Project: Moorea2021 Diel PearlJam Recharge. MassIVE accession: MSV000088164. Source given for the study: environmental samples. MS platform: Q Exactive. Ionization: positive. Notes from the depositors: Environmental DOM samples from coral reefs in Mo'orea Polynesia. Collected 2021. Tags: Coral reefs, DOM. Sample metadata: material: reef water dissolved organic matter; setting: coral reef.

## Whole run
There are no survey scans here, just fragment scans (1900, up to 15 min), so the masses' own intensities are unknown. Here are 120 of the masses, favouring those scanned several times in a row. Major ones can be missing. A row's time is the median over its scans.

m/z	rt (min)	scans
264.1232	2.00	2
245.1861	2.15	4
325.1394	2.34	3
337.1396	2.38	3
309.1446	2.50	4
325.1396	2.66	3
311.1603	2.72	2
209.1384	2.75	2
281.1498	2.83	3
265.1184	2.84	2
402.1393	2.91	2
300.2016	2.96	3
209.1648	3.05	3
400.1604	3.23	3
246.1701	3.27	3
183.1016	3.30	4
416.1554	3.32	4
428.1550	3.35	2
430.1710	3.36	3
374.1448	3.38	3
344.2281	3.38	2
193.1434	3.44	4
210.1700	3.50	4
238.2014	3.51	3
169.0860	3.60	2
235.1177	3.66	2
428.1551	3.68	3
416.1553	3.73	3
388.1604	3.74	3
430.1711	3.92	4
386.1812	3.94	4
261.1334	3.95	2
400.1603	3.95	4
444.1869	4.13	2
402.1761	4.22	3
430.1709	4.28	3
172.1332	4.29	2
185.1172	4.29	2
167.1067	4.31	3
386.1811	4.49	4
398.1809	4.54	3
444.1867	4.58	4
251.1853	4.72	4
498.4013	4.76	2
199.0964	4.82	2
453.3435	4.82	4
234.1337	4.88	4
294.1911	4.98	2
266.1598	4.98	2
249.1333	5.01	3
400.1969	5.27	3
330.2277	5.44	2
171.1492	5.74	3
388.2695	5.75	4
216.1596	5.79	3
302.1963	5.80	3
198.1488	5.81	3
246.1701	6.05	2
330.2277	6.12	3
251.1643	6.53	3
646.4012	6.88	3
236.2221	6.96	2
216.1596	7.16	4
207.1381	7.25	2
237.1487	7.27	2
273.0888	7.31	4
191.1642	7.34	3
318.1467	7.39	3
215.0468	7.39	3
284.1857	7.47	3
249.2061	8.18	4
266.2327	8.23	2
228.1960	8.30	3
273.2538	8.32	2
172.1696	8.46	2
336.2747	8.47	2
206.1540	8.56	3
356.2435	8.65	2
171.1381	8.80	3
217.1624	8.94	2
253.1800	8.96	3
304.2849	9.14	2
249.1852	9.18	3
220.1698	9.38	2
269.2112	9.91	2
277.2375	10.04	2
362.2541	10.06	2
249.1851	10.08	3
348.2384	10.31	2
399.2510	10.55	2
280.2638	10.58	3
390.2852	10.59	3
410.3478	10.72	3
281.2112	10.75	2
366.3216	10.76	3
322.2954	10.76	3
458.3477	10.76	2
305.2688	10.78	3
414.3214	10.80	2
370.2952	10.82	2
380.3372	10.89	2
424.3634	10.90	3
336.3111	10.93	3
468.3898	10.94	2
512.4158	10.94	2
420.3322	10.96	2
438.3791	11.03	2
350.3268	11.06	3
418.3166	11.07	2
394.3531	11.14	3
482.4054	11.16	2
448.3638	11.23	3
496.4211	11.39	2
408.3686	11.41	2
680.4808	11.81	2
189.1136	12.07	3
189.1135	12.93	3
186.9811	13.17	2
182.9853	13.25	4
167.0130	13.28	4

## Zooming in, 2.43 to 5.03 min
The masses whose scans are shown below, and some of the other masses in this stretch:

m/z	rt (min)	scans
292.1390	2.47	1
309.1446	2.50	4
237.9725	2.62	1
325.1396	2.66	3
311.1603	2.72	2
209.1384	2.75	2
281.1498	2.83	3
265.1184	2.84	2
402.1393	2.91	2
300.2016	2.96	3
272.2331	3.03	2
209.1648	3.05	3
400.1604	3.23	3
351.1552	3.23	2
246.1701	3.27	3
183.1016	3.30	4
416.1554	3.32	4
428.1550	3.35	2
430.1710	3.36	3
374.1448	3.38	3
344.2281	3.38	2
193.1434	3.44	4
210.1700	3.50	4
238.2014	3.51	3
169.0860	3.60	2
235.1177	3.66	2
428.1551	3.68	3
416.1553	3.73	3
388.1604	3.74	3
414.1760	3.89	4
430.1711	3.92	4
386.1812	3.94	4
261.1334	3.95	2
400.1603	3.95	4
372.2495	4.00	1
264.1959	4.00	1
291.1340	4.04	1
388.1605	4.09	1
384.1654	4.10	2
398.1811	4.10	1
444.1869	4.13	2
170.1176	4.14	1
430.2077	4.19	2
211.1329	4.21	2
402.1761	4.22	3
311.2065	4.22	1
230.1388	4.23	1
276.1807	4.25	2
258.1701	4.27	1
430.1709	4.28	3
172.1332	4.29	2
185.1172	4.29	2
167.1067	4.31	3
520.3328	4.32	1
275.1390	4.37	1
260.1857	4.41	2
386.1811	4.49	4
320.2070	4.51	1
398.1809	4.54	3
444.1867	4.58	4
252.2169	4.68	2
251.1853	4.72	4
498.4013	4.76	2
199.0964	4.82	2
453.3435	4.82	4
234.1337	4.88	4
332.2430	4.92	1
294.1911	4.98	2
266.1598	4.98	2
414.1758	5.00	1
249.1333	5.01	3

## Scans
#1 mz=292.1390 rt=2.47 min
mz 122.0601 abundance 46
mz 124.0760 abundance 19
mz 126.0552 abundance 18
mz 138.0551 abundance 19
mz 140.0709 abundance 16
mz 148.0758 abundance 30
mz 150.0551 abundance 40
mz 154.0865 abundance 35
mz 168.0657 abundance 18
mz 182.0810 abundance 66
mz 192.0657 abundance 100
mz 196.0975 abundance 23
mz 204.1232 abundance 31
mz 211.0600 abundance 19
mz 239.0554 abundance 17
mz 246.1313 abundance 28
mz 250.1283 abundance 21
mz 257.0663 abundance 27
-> Likely formula C12H21NO7 ([M+H]+, ion C12H22NO7+).
Fragment ions:
- m/z 250.1283 C10H20NO6+ (loss of C2H2O)
- m/z 211.0600 C10H11O5+
- m/z 204.1232 C9H18NO4+ (loss of C3H4O3)
- m/z 196.0975 C10H14NO3+
- m/z 192.0657 C10H10NO3+
- m/z 182.0810 C9H12NO3+
- m/z 154.0865 C8H12NO2+
- m/z 150.0551 C8H8NO2+
- m/z 148.0758 C9H10NO+
- m/z 140.0709 C7H10NO2+
- m/z 138.0551 C7H8NO2+
- m/z 126.0552 C6H8NO2+
- m/z 124.0760 C7H10NO+
- m/z 122.0601 C7H8NO+

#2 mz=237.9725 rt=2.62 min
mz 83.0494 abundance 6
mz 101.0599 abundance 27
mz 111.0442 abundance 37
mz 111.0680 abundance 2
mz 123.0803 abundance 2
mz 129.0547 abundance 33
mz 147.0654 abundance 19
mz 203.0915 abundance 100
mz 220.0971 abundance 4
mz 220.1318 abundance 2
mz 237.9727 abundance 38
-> Not annotated.

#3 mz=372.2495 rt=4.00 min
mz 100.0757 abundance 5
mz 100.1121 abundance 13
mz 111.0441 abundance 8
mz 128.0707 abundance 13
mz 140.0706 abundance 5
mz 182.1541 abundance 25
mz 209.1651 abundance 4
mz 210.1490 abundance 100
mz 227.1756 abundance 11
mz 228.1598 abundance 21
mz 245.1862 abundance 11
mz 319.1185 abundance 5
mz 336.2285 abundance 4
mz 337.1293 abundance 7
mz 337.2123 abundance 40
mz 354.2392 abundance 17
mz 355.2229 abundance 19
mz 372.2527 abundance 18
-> Likely formula C18H33N3O5 ([M+H]+, ion C18H34N3O5+). Class: Fatty Acyls.
Fragment ions:
- m/z 372.2527 C18H34N3O5+ precursor
- m/z 355.2229 C18H31N2O5+ (loss of NH3)
- m/z 354.2392 C18H32N3O4+ (loss of H2O)
- m/z 337.2123 C18H29N2O4+ (loss of H2O + NH3)
- m/z 336.2285 C18H30N3O3+ (loss of 2 H2O)
- m/z 245.1862 C12H25N2O3+
- m/z 228.1598 C12H22NO3+
- m/z 227.1756 C12H23N2O2+
- m/z 210.1490 C12H20NO2+
- m/z 209.1651 C12H21N2O+
- m/z 182.1541 C11H20NO+
- m/z 140.0706 C7H10NO2+
- m/z 128.0707 C6H10NO2+
- m/z 111.0441 C6H7O2+
- m/z 100.1121 C6H14N+
- m/z 100.0757 C5H10NO+

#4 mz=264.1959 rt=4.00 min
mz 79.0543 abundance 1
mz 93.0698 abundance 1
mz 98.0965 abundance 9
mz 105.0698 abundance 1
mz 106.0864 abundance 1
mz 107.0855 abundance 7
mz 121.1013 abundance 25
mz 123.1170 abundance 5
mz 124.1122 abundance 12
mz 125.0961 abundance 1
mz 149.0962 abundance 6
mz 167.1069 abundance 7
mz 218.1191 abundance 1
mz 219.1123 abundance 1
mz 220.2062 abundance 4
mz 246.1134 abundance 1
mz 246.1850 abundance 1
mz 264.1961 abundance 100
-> Composition C16H26NO2+; not identified further.
Fragment ions:
- m/z 264.1961 C16H26NO2+ precursor
- m/z 246.1850 C16H24NO+ (loss of H2O)
- m/z 220.2062 C15H26N+ (loss of CO2)
- m/z 167.1069 C10H15O2+ (loss of C6H11N)
- m/z 149.0962 C10H13O+
- m/z 124.1122 C8H14N+
- m/z 123.1170 C9H15+
- m/z 121.1013 C9H13+
- m/z 107.0855 C8H11+
- m/z 105.0698 C8H9+
- m/z 98.0965 C6H12N+
- m/z 93.0698 C7H9+

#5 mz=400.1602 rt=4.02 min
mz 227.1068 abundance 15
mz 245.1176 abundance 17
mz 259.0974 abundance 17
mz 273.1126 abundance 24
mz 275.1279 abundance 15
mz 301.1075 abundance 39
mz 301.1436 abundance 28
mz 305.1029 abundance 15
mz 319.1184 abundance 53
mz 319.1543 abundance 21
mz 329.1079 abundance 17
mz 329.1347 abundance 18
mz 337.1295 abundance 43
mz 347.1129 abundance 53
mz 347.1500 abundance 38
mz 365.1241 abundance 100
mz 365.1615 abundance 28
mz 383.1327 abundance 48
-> Likely formula C18H22O9 ([M+NH4]+, ion C18H26NO9+).
Fragment ions:
- m/z 383.1327 C18H23O9+ (loss of NH3)
- m/z 365.1241 C18H21O8+ (loss of H2O + NH3)
- m/z 347.1129 C18H19O7+ (loss of 2 H2O + NH3)
- m/z 337.1295 C17H21O7+ (loss of CH5NO2)
- m/z 319.1184 C17H19O6+
- m/z 305.1029 C16H17O6+
- m/z 301.1075 C17H17O5+
- m/z 275.1279 C16H19O4+
- m/z 273.1126 C16H17O4+
- m/z 259.0974 C15H15O4+
- m/z 245.1176 C15H17O3+
- m/z 227.1068 C15H15O2+

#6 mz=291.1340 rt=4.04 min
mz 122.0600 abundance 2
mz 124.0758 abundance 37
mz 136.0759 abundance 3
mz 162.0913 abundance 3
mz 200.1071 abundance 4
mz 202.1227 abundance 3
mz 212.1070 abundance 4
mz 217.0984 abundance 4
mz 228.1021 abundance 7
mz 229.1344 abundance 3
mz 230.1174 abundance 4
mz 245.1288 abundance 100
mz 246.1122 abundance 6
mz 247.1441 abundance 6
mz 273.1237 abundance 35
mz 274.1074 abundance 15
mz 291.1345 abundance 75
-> Composition C15H19N2O4+; not identified further.
Fragment ions:
- m/z 291.1345 C15H19N2O4+ precursor
- m/z 274.1074 C15H16NO4+ (loss of NH3)
- m/z 273.1237 C15H17N2O3+ (loss of H2O)
- m/z 247.1441 C14H19N2O2+ (loss of CO2)
- m/z 246.1122 C14H16NO3+ (loss of CH3NO)
- m/z 245.1288 C14H17N2O2+ (loss of CH2O2)
- m/z 228.1021 C14H14NO2+ (loss of CH5NO2)
- m/z 124.0758 C7H10NO+

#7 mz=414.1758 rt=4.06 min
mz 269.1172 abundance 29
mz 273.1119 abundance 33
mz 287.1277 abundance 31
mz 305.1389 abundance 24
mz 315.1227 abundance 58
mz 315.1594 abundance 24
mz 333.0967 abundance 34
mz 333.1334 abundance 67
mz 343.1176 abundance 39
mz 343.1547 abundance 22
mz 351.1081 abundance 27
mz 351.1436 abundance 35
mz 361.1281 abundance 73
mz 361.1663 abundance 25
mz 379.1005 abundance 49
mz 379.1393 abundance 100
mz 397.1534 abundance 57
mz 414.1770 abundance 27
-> Likely formula C19H24O9 ([M+NH4]+, ion C19H28NO9+).
Fragment ions:
- m/z 414.1770 C19H28NO9+ precursor
- m/z 379.1393 C19H23O8+ (loss of H2O + NH3)
- m/z 361.1281 C19H21O7+ (loss of 2 H2O + NH3)
- m/z 351.1436 C18H23O7+ (loss of CH5NO2)
- m/z 351.1081 C17H19O8+
- m/z 343.1176 C19H19O6+
- m/z 333.1334 C18H21O6+
- m/z 333.0967 C17H17O7+
- m/z 315.1227 C18H19O5+
- m/z 305.1389 C17H21O5+
- m/z 287.1277 C17H19O4+
- m/z 273.1119 C16H17O4+
- m/z 269.1172 C17H17O3+

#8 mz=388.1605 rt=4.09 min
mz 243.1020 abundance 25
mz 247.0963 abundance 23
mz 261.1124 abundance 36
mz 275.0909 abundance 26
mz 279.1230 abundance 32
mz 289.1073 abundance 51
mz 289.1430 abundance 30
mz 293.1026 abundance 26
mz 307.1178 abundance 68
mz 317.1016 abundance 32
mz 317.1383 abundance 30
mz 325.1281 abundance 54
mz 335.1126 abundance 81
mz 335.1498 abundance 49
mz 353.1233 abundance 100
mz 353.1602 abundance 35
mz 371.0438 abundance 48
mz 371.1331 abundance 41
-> Likely formula C17H22O9 ([M+NH4]+, ion C17H26NO9+).
Fragment ions:
- m/z 371.1331 C17H23O9+ (loss of NH3)
- m/z 353.1233 C17H21O8+ (loss of H2O + NH3)
- m/z 335.1126 C17H19O7+ (loss of 2 H2O + NH3)
- m/z 325.1281 C16H21O7+ (loss of CH5NO2)
- m/z 317.1016 C17H17O6+
- m/z 307.1178 C16H19O6+
- m/z 293.1026 C15H17O6+
- m/z 289.1073 C16H17O5+
- m/z 279.1230 C15H19O5+
- m/z 275.0909 C15H15O5+
- m/z 261.1124 C15H17O4+
- m/z 247.0963 C14H15O4+
- m/z 243.1020 C15H15O3+

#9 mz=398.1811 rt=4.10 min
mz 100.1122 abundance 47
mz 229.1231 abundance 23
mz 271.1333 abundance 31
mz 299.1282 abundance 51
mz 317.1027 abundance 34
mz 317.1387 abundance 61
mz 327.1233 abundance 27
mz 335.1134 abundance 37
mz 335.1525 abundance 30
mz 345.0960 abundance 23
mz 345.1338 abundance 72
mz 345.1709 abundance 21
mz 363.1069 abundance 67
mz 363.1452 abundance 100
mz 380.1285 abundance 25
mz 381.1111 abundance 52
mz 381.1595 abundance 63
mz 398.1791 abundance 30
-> Composition C19H28NO8+; not identified further.
Fragment ions:
- m/z 398.1791 C19H28NO8+ precursor
- m/z 363.1452 C19H23O7+ (loss of H2O + NH3)
- m/z 345.1338 C19H21O6+ (loss of 2 H2O + NH3)
- m/z 335.1134 C17H19O7+
- m/z 327.1233 C19H19O5+
- m/z 317.1387 C18H21O5+
- m/z 317.1027 C17H17O6+
- m/z 299.1282 C18H19O4+
- m/z 271.1333 C17H19O3+
- m/z 229.1231 C15H17O2+

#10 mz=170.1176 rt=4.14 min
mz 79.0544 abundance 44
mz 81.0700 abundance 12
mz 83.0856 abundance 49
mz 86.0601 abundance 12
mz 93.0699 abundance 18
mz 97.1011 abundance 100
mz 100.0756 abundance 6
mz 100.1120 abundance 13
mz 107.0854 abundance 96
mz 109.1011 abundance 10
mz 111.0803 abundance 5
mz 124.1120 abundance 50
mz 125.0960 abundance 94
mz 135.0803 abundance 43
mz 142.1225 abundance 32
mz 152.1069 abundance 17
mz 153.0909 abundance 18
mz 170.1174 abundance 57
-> Composition C9H16NO2+; not identified further.
Fragment ions:
- m/z 170.1174 C9H16NO2+ precursor
- m/z 153.0909 C9H13O2+ (loss of NH3)
- m/z 152.1069 C9H14NO+ (loss of H2O)
- m/z 142.1225 C8H16NO+ (loss of CO)
- m/z 135.0803 C9H11O+ (loss of H2O + NH3)
- m/z 125.0960 C8H13O+ (loss of CH3NO)
- m/z 124.1120 C8H14N+ (loss of CH2O2)
- m/z 111.0803 C7H11O+ (loss of C2H5NO)
- m/z 109.1011 C8H13+ (loss of CH3NO2)
- m/z 107.0854 C8H11+ (loss of CH5NO2)
- m/z 100.1120 C6H14N+ (loss of C3H2O2)
- m/z 100.0756 C5H10NO+ (loss of C4H6O)
- m/z 97.1011 C7H13+ (loss of C2H3NO2)
- m/z 93.0699 C7H9+ (loss of C2H7NO2)
- m/z 86.0601 C4H8NO+ (loss of C5H8O)
- m/z 83.0856 C6H11+ (loss of C3H5NO2)
- m/z 81.0700 C6H9+ (loss of C3H7NO2)
- m/z 79.0544 C6H7+ (loss of C3H9NO2)

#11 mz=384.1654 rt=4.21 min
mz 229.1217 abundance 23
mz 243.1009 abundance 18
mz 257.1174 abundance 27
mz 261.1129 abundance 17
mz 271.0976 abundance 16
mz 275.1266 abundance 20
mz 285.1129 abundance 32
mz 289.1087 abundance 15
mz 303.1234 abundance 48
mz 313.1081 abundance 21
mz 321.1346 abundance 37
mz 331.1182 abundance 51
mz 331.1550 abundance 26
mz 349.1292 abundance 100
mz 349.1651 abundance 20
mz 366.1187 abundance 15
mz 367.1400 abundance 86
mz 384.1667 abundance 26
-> Composition C18H26NO8+; not identified further.
Fragment ions:
- m/z 384.1667 C18H26NO8+ precursor
- m/z 367.1400 C18H23O8+ (loss of NH3)
- m/z 349.1292 C18H21O7+ (loss of H2O + NH3)
- m/z 331.1182 C18H19O6+ (loss of 2 H2O + NH3)
- m/z 321.1346 C17H21O6+ (loss of CH5NO2)
- m/z 313.1081 C18H17O5+
- m/z 303.1234 C17H19O5+
- m/z 285.1129 C17H17O4+
- m/z 271.0976 C16H15O4+
- m/z 261.1129 C15H17O4+
- m/z 257.1174 C16H17O3+
- m/z 243.1009 C15H15O3+
- m/z 229.1217 C15H17O2+

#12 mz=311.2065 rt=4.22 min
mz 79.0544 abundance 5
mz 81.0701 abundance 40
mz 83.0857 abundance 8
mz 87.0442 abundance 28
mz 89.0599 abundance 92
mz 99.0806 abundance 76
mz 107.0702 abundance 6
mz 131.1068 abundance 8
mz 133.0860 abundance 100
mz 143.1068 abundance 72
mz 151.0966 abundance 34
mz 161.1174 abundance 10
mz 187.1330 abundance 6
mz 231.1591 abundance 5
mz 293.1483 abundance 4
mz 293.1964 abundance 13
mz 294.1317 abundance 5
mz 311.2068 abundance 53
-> Likely formula C14H30O7 ([M+H]+, ion C14H31O7+).
Fragment ions:
- m/z 311.2068 C14H31O7+ precursor
- m/z 293.1964 C14H29O6+ (loss of H2O)
- m/z 231.1591 C12H23O4+
- m/z 161.1174 C8H17O3+
- m/z 151.0966 C6H15O4+
- m/z 143.1068 C8H15O2+
- m/z 133.0860 C6H13O3+
- m/z 131.1068 C7H15O2+
- m/z 107.0702 C4H11O3+
- m/z 99.0806 C6H11O+
- m/z 89.0599 C4H9O2+
- m/z 87.0442 C4H7O2+
- m/z 83.0857 C6H11+
- m/z 81.0701 C6H9+
- m/z 79.0544 C6H7+

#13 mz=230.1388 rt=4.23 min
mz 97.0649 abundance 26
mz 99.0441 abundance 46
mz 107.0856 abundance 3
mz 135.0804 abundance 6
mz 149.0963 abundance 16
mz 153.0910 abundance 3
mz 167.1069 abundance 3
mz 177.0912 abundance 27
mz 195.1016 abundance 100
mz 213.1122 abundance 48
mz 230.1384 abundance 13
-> Composition C11H20NO4+; not identified further.
Fragment ions:
- m/z 230.1384 C11H20NO4+ precursor
- m/z 213.1122 C11H17O4+ (loss of NH3)
- m/z 195.1016 C11H15O3+ (loss of H2O + NH3)
- m/z 177.0912 C11H13O2+ (loss of 2 H2O + NH3)
- m/z 149.0963 C10H13O+
- m/z 135.0804 C9H11O+
- m/z 99.0441 C5H7O2+
- m/z 97.0649 C6H9O+

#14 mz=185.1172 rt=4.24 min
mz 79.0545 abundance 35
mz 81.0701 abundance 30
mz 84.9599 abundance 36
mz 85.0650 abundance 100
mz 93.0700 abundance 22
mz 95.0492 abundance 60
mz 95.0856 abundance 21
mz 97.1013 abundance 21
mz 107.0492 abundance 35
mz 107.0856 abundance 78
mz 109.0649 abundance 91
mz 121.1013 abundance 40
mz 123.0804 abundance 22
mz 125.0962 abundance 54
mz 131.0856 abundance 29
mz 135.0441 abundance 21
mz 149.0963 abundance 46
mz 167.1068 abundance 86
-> Composition C10H17O3+; not identified further.
Fragment ions:
- m/z 167.1068 C10H15O2+ (loss of H2O)
- m/z 149.0963 C10H13O+ (loss of 2 H2O)
- m/z 131.0856 C10H11+ (loss of 3 H2O)
- m/z 125.0962 C8H13O+ (loss of C2H4O2)
- m/z 123.0804 C8H11O+ (loss of C2H6O2)
- m/z 121.1013 C9H13+ (loss of CH2O2 + H2O)
- m/z 109.0649 C7H9O+ (loss of C3H8O2)
- m/z 107.0856 C8H11+ (loss of C2H6O3)
- m/z 107.0492 C7H7O+
- m/z 97.1013 C7H13+ (loss of C3H4O3)
- m/z 95.0856 C7H11+ (loss of C3H6O3)
- m/z 95.0492 C6H7O+ (loss of C4H10O2)
- m/z 93.0700 C7H9+ (loss of C3H8O3)
- m/z 85.0650 C5H9O+
- m/z 81.0701 C6H9+
- m/z 79.0545 C6H7+

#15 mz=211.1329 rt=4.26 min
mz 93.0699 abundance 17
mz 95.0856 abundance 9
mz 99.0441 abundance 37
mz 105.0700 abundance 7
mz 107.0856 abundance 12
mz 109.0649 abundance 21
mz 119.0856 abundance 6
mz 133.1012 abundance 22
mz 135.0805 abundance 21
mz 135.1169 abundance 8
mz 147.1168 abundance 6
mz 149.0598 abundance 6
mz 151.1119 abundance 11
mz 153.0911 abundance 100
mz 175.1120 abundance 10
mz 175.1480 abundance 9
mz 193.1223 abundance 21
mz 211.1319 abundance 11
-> Composition C12H19O3+; not identified further.
Fragment ions:
- m/z 211.1319 C12H19O3+ precursor
- m/z 193.1223 C12H17O2+ (loss of H2O)
- m/z 175.1120 C12H15O+ (loss of 2 H2O)
- m/z 153.0911 C9H13O2+ (loss of C3H6O)
- m/z 151.1119 C10H15O+ (loss of C2H4O2)
- m/z 149.0598 C9H9O2+
- m/z 147.1168 C11H15+ (loss of CH2O2 + H2O)
- m/z 135.1169 C10H15+ (loss of C2H4O3)
- m/z 135.0805 C9H11O+ (loss of C3H8O2)
- m/z 133.1012 C10H13+ (loss of C2H6O3)
- m/z 119.0856 C9H11+ (loss of C3H8O3)
- m/z 109.0649 C7H9O+
- m/z 107.0856 C8H11+
- m/z 105.0700 C8H9+
- m/z 99.0441 C5H7O2+
- m/z 95.0856 C7H11+
- m/z 93.0699 C7H9+

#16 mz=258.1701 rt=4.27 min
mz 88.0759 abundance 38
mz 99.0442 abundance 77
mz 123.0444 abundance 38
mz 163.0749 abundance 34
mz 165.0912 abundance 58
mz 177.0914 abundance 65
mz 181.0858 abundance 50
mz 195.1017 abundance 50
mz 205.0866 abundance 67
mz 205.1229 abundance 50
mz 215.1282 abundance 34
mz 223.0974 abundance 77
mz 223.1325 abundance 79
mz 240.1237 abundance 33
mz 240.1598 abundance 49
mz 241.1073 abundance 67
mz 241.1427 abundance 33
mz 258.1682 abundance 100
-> Composition C13H24NO4+; not identified further.
Fragment ions:
- m/z 258.1682 C13H24NO4+ precursor
- m/z 241.1427 C13H21O4+ (loss of NH3)
- m/z 240.1598 C13H22NO3+ (loss of H2O)
- m/z 223.1325 C13H19O3+ (loss of H2O + NH3)
- m/z 215.1282 C11H19O4+ (loss of C2H5N)
- m/z 205.1229 C13H17O2+ (loss of 2 H2O + NH3)
- m/z 195.1017 C11H15O3+
- m/z 181.0858 C10H13O3+
- m/z 177.0914 C11H13O2+
- m/z 165.0912 C10H13O2+
- m/z 163.0749 C10H11O2+
- m/z 123.0444 C7H7O2+
- m/z 99.0442 C5H7O2+

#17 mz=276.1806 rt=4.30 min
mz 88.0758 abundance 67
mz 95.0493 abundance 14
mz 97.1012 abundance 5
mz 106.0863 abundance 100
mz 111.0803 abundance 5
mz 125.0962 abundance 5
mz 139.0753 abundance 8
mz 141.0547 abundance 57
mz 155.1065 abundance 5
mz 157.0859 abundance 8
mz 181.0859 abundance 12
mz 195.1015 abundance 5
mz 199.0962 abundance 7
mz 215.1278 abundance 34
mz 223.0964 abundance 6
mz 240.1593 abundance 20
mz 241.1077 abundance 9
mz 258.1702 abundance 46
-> Likely formula C13H25NO5 ([M+H]+, ion C13H26NO5+).
Fragment ions:
- m/z 258.1702 C13H24NO4+ (loss of H2O)
- m/z 240.1593 C13H22NO3+ (loss of 2 H2O)
- m/z 215.1278 C11H19O4+ (loss of C2H7NO)
- m/z 199.0962 C10H15O4+
- m/z 195.1015 C11H15O3+
- m/z 181.0859 C10H13O3+
- m/z 157.0859 C8H13O3+
- m/z 155.1065 C9H15O2+
- m/z 141.0547 C7H9O3+
- m/z 139.0753 C8H11O2+
- m/z 125.0962 C8H13O+
- m/z 111.0803 C7H11O+
- m/z 106.0863 C4H12NO2+
- m/z 97.1012 C7H13+
- m/z 95.0493 C6H7O+
- m/z 88.0758 C4H10NO+

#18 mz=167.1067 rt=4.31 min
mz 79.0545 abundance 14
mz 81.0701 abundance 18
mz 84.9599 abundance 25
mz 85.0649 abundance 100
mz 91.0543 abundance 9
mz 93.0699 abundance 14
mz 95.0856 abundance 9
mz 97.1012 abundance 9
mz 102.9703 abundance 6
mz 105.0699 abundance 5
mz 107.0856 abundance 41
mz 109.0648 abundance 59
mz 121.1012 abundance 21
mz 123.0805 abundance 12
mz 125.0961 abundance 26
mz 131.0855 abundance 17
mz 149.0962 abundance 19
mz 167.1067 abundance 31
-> Composition C10H15O2+; not identified further.
Fragment ions:
- m/z 167.1067 C10H15O2+ precursor
- m/z 149.0962 C10H13O+ (loss of H2O)
- m/z 131.0855 C10H11+ (loss of 2 H2O)
- m/z 125.0961 C8H13O+ (loss of C2H2O)
- m/z 123.0805 C8H11O+ (loss of C2H4O)
- m/z 121.1012 C9H13+ (loss of CH2O2)
- m/z 109.0648 C7H9O+ (loss of C3H6O)
- m/z 107.0856 C8H11+ (loss of C2H4O2)
- m/z 105.0699 C8H9+ (loss of C2H6O2)
- m/z 97.1012 C7H13+ (loss of C3H2O2)
- m/z 95.0856 C7H11+ (loss of C3H4O2)
- m/z 93.0699 C7H9+ (loss of C3H6O2)
- m/z 91.0543 C7H7+ (loss of C3H8O2)
- m/z 85.0649 C5H9O+ (loss of C5H6O)
- m/z 81.0701 C6H9+ (loss of C4H6O2)
- m/z 79.0545 C6H7+ (loss of C4H8O2)

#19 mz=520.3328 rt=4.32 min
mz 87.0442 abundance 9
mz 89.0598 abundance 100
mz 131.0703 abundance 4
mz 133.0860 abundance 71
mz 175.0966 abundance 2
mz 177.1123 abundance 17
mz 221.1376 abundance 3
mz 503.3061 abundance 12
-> C22H46O12, seen as [M+NH4]+. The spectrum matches undecaethylene glycol, OCCOCCOCCOCCOCCOCCOCCOCCOCCOCCOCCO (MSI level 2).
Fragment ions:
- m/z 503.3061 C22H47O12+ (loss of NH3)
- m/z 177.1123 C8H17O4+
- m/z 175.0966 C8H15O4+
- m/z 133.0860 C6H13O3+
- m/z 131.0703 C6H11O3+
- m/z 89.0598 C4H9O2+
- m/z 87.0442 C4H7O2+

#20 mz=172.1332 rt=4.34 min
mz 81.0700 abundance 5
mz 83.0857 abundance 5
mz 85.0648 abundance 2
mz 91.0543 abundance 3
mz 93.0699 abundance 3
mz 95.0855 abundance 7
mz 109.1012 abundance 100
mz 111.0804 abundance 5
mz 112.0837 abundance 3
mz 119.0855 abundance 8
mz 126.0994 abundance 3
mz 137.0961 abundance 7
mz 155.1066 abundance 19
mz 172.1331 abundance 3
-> Composition C9H18NO2+; not identified further.
Fragment ions:
- m/z 172.1331 C9H18NO2+ precursor
- m/z 155.1066 C9H15O2+ (loss of NH3)
- m/z 137.0961 C9H13O+ (loss of H2O + NH3)
- m/z 119.0855 C9H11+ (loss of 2 H2O + NH3)
- m/z 111.0804 C7H11O+ (loss of C2H7NO)
- m/z 109.1012 C8H13+ (loss of CH5NO2)
- m/z 95.0855 C7H11+ (loss of C2H7NO2)
- m/z 83.0857 C6H11+ (loss of C3H7NO2)
- m/z 81.0700 C6H9+ (loss of C3H9NO2)

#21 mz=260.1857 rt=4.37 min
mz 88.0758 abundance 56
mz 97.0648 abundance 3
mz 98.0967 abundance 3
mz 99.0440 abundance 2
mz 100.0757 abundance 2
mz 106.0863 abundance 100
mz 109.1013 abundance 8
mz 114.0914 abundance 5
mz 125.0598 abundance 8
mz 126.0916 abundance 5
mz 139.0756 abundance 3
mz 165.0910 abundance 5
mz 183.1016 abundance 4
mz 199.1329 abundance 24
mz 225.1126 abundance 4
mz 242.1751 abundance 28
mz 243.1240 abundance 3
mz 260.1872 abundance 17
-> Composition C13H26NO4+; not identified further. Class: Fatty Acyls.
Fragment ions:
- m/z 260.1872 C13H26NO4+ precursor
- m/z 242.1751 C13H24NO3+ (loss of H2O)
- m/z 199.1329 C11H19O3+ (loss of C2H7NO)
- m/z 183.1016 C10H15O3+
- m/z 165.0910 C10H13O2+
- m/z 126.0916 C7H12NO+
- m/z 125.0598 C7H9O2+
- m/z 114.0914 C6H12NO+
- m/z 109.1013 C8H13+
- m/z 106.0863 C4H12NO2+
- m/z 88.0758 C4H10NO+

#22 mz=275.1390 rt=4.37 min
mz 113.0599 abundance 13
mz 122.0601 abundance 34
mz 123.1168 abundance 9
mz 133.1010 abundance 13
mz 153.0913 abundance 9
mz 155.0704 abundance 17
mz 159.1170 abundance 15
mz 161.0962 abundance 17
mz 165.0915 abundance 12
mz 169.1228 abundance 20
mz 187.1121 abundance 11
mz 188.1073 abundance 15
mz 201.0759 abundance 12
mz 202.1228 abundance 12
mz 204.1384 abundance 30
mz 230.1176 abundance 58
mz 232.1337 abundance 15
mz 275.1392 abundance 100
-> Best ion formula, uncertain: C15H19N2O3+.
Fragment ions:
- m/z 275.1392 C15H19N2O3+ precursor
- m/z 232.1337 C14H18NO2+ (loss of HNCO)
- m/z 230.1176 C14H16NO2+ (loss of CH3NO)
- m/z 204.1384 C13H18NO+ (loss of C2HNO2)
- m/z 202.1228 C13H16NO+ (loss of C2H3NO2)
- m/z 188.1073 C12H14NO+ (loss of C3H5NO2)
- m/z 187.1121 C13H15O+ (loss of C2H4N2O2)
- m/z 165.0915 C10H13O2+
- m/z 161.0962 C11H13O+
- m/z 159.1170 C12H15+
- m/z 155.0704 C8H11O3+
- m/z 153.0913 C9H13O2+
- m/z 133.1010 C10H13+
- m/z 123.1168 C9H15+
- m/z 122.0601 C7H8NO+
- m/z 113.0599 C6H9O2+

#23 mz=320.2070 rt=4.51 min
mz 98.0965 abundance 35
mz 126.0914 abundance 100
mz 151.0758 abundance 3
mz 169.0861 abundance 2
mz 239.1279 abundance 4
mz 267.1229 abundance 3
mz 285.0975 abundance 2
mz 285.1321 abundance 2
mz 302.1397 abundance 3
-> Likely formula C15H29NO6 ([M+H]+, ion C15H30NO6+).
Fragment ions:
- m/z 126.0914 C7H12NO+
- m/z 98.0965 C6H12N+

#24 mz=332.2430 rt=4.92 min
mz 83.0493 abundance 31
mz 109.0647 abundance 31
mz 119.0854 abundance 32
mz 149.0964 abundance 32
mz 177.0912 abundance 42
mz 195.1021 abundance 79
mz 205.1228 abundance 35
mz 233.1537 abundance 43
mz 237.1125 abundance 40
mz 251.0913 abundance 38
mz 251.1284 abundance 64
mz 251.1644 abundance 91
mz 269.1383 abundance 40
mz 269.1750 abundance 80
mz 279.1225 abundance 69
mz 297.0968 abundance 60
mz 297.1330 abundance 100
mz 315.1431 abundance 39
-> Low-mass fragments fit 119.0854 C9H11+, 109.0647 C7H9O+, 83.0493 C5H7O+.

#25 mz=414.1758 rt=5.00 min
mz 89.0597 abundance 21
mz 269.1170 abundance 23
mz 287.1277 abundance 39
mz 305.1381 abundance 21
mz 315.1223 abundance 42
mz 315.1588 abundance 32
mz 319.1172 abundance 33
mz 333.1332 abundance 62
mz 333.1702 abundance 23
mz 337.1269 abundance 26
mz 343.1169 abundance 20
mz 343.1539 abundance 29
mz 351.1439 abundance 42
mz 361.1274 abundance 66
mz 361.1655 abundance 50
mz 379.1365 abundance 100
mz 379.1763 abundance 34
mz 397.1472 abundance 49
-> Likely formula C19H24O9 ([M+NH4]+, ion C19H28NO9+).
Fragment ions:
- m/z 361.1274 C19H21O7+ (loss of 2 H2O + NH3)
- m/z 351.1439 C18H23O7+ (loss of CH5NO2)
- m/z 343.1169 C19H19O6+
- m/z 333.1332 C18H21O6+
- m/z 319.1172 C17H19O6+
- m/z 315.1223 C18H19O5+
- m/z 305.1381 C17H21O5+
- m/z 287.1277 C17H19O4+
- m/z 269.1170 C17H17O3+
- m/z 89.0597 C4H9O2+

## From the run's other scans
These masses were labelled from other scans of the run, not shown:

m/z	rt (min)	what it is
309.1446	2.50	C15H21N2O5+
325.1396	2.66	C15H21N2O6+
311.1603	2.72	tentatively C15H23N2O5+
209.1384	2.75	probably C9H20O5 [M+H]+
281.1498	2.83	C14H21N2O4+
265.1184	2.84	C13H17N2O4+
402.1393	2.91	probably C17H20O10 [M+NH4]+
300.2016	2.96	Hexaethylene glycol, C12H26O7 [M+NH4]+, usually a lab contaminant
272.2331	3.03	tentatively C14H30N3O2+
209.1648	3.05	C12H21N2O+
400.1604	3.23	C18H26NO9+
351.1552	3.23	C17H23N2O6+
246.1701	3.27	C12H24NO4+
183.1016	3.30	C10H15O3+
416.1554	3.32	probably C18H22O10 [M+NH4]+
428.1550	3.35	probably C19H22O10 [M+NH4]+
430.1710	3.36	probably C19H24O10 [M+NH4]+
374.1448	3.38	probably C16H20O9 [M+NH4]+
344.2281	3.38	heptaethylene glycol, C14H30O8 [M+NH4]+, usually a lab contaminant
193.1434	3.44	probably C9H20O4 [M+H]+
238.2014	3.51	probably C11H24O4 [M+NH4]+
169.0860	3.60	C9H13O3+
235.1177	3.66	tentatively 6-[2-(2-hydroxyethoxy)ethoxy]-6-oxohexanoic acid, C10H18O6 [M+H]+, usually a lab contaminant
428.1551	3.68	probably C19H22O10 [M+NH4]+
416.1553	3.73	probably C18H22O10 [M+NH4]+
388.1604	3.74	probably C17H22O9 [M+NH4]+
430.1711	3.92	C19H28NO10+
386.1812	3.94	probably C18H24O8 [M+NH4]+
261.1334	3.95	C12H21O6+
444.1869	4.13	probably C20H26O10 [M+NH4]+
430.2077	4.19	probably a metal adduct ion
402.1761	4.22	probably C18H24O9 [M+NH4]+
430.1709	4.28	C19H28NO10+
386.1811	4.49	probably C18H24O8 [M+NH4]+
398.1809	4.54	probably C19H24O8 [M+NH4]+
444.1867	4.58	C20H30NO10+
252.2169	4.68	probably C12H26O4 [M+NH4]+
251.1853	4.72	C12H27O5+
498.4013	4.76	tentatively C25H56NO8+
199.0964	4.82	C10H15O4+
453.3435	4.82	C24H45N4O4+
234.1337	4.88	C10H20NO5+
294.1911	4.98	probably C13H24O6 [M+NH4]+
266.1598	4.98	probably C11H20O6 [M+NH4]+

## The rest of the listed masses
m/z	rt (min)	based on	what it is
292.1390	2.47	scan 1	probably C12H21NO7 [M+H]+
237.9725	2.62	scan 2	unassigned
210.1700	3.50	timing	probably [M+NH4]+ of the molecule that gives 193.1434 (C9H20O4)
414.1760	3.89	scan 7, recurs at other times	probably C19H24O9 [M+NH4]+ (perhaps background, or a peak's tail)
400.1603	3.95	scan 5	probably C18H22O9 [M+NH4]+
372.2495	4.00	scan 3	probably C18H33N3O5 [M+H]+
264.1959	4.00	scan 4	C16H26NO2+
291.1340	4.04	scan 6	C15H19N2O4+
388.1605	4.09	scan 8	probably C17H22O9 [M+NH4]+
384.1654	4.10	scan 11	C18H26NO8+
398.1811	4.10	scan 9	C19H28NO8+
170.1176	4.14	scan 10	C9H16NO2+
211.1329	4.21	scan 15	C12H19O3+
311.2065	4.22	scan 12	probably C14H30O7 [M+H]+
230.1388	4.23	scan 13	C11H20NO4+
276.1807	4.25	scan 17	probably C13H25NO5 [M+H]+
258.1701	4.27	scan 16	C13H24NO4+
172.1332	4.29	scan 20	C9H18NO2+
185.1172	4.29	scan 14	C10H17O3+
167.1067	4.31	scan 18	C10H15O2+
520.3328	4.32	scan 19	putatively undecaethylene glycol, C22H46O12 [M+NH4]+, usually a lab contaminant
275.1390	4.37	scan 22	tentatively C15H19N2O3+
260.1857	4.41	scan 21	C13H26NO4+
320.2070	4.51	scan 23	probably C15H29NO6 [M+H]+
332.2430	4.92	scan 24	unassigned
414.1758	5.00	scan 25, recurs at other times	probably C19H24O9 [M+NH4]+ (perhaps background, or a peak's tail)
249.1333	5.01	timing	probably [M+H]+ of the molecule that gives 266.1598 (C11H20O6)

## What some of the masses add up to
- At 3.44 min, 2 masses probably come from one molecule, C9H20O4: 193.1434 [M+H]+ and 210.1700 [M+NH4]+.
- At 4.98 min, 2 masses probably come from one molecule, C11H20O6: 266.1598 [M+NH4]+ and 249.1333 [M+H]+.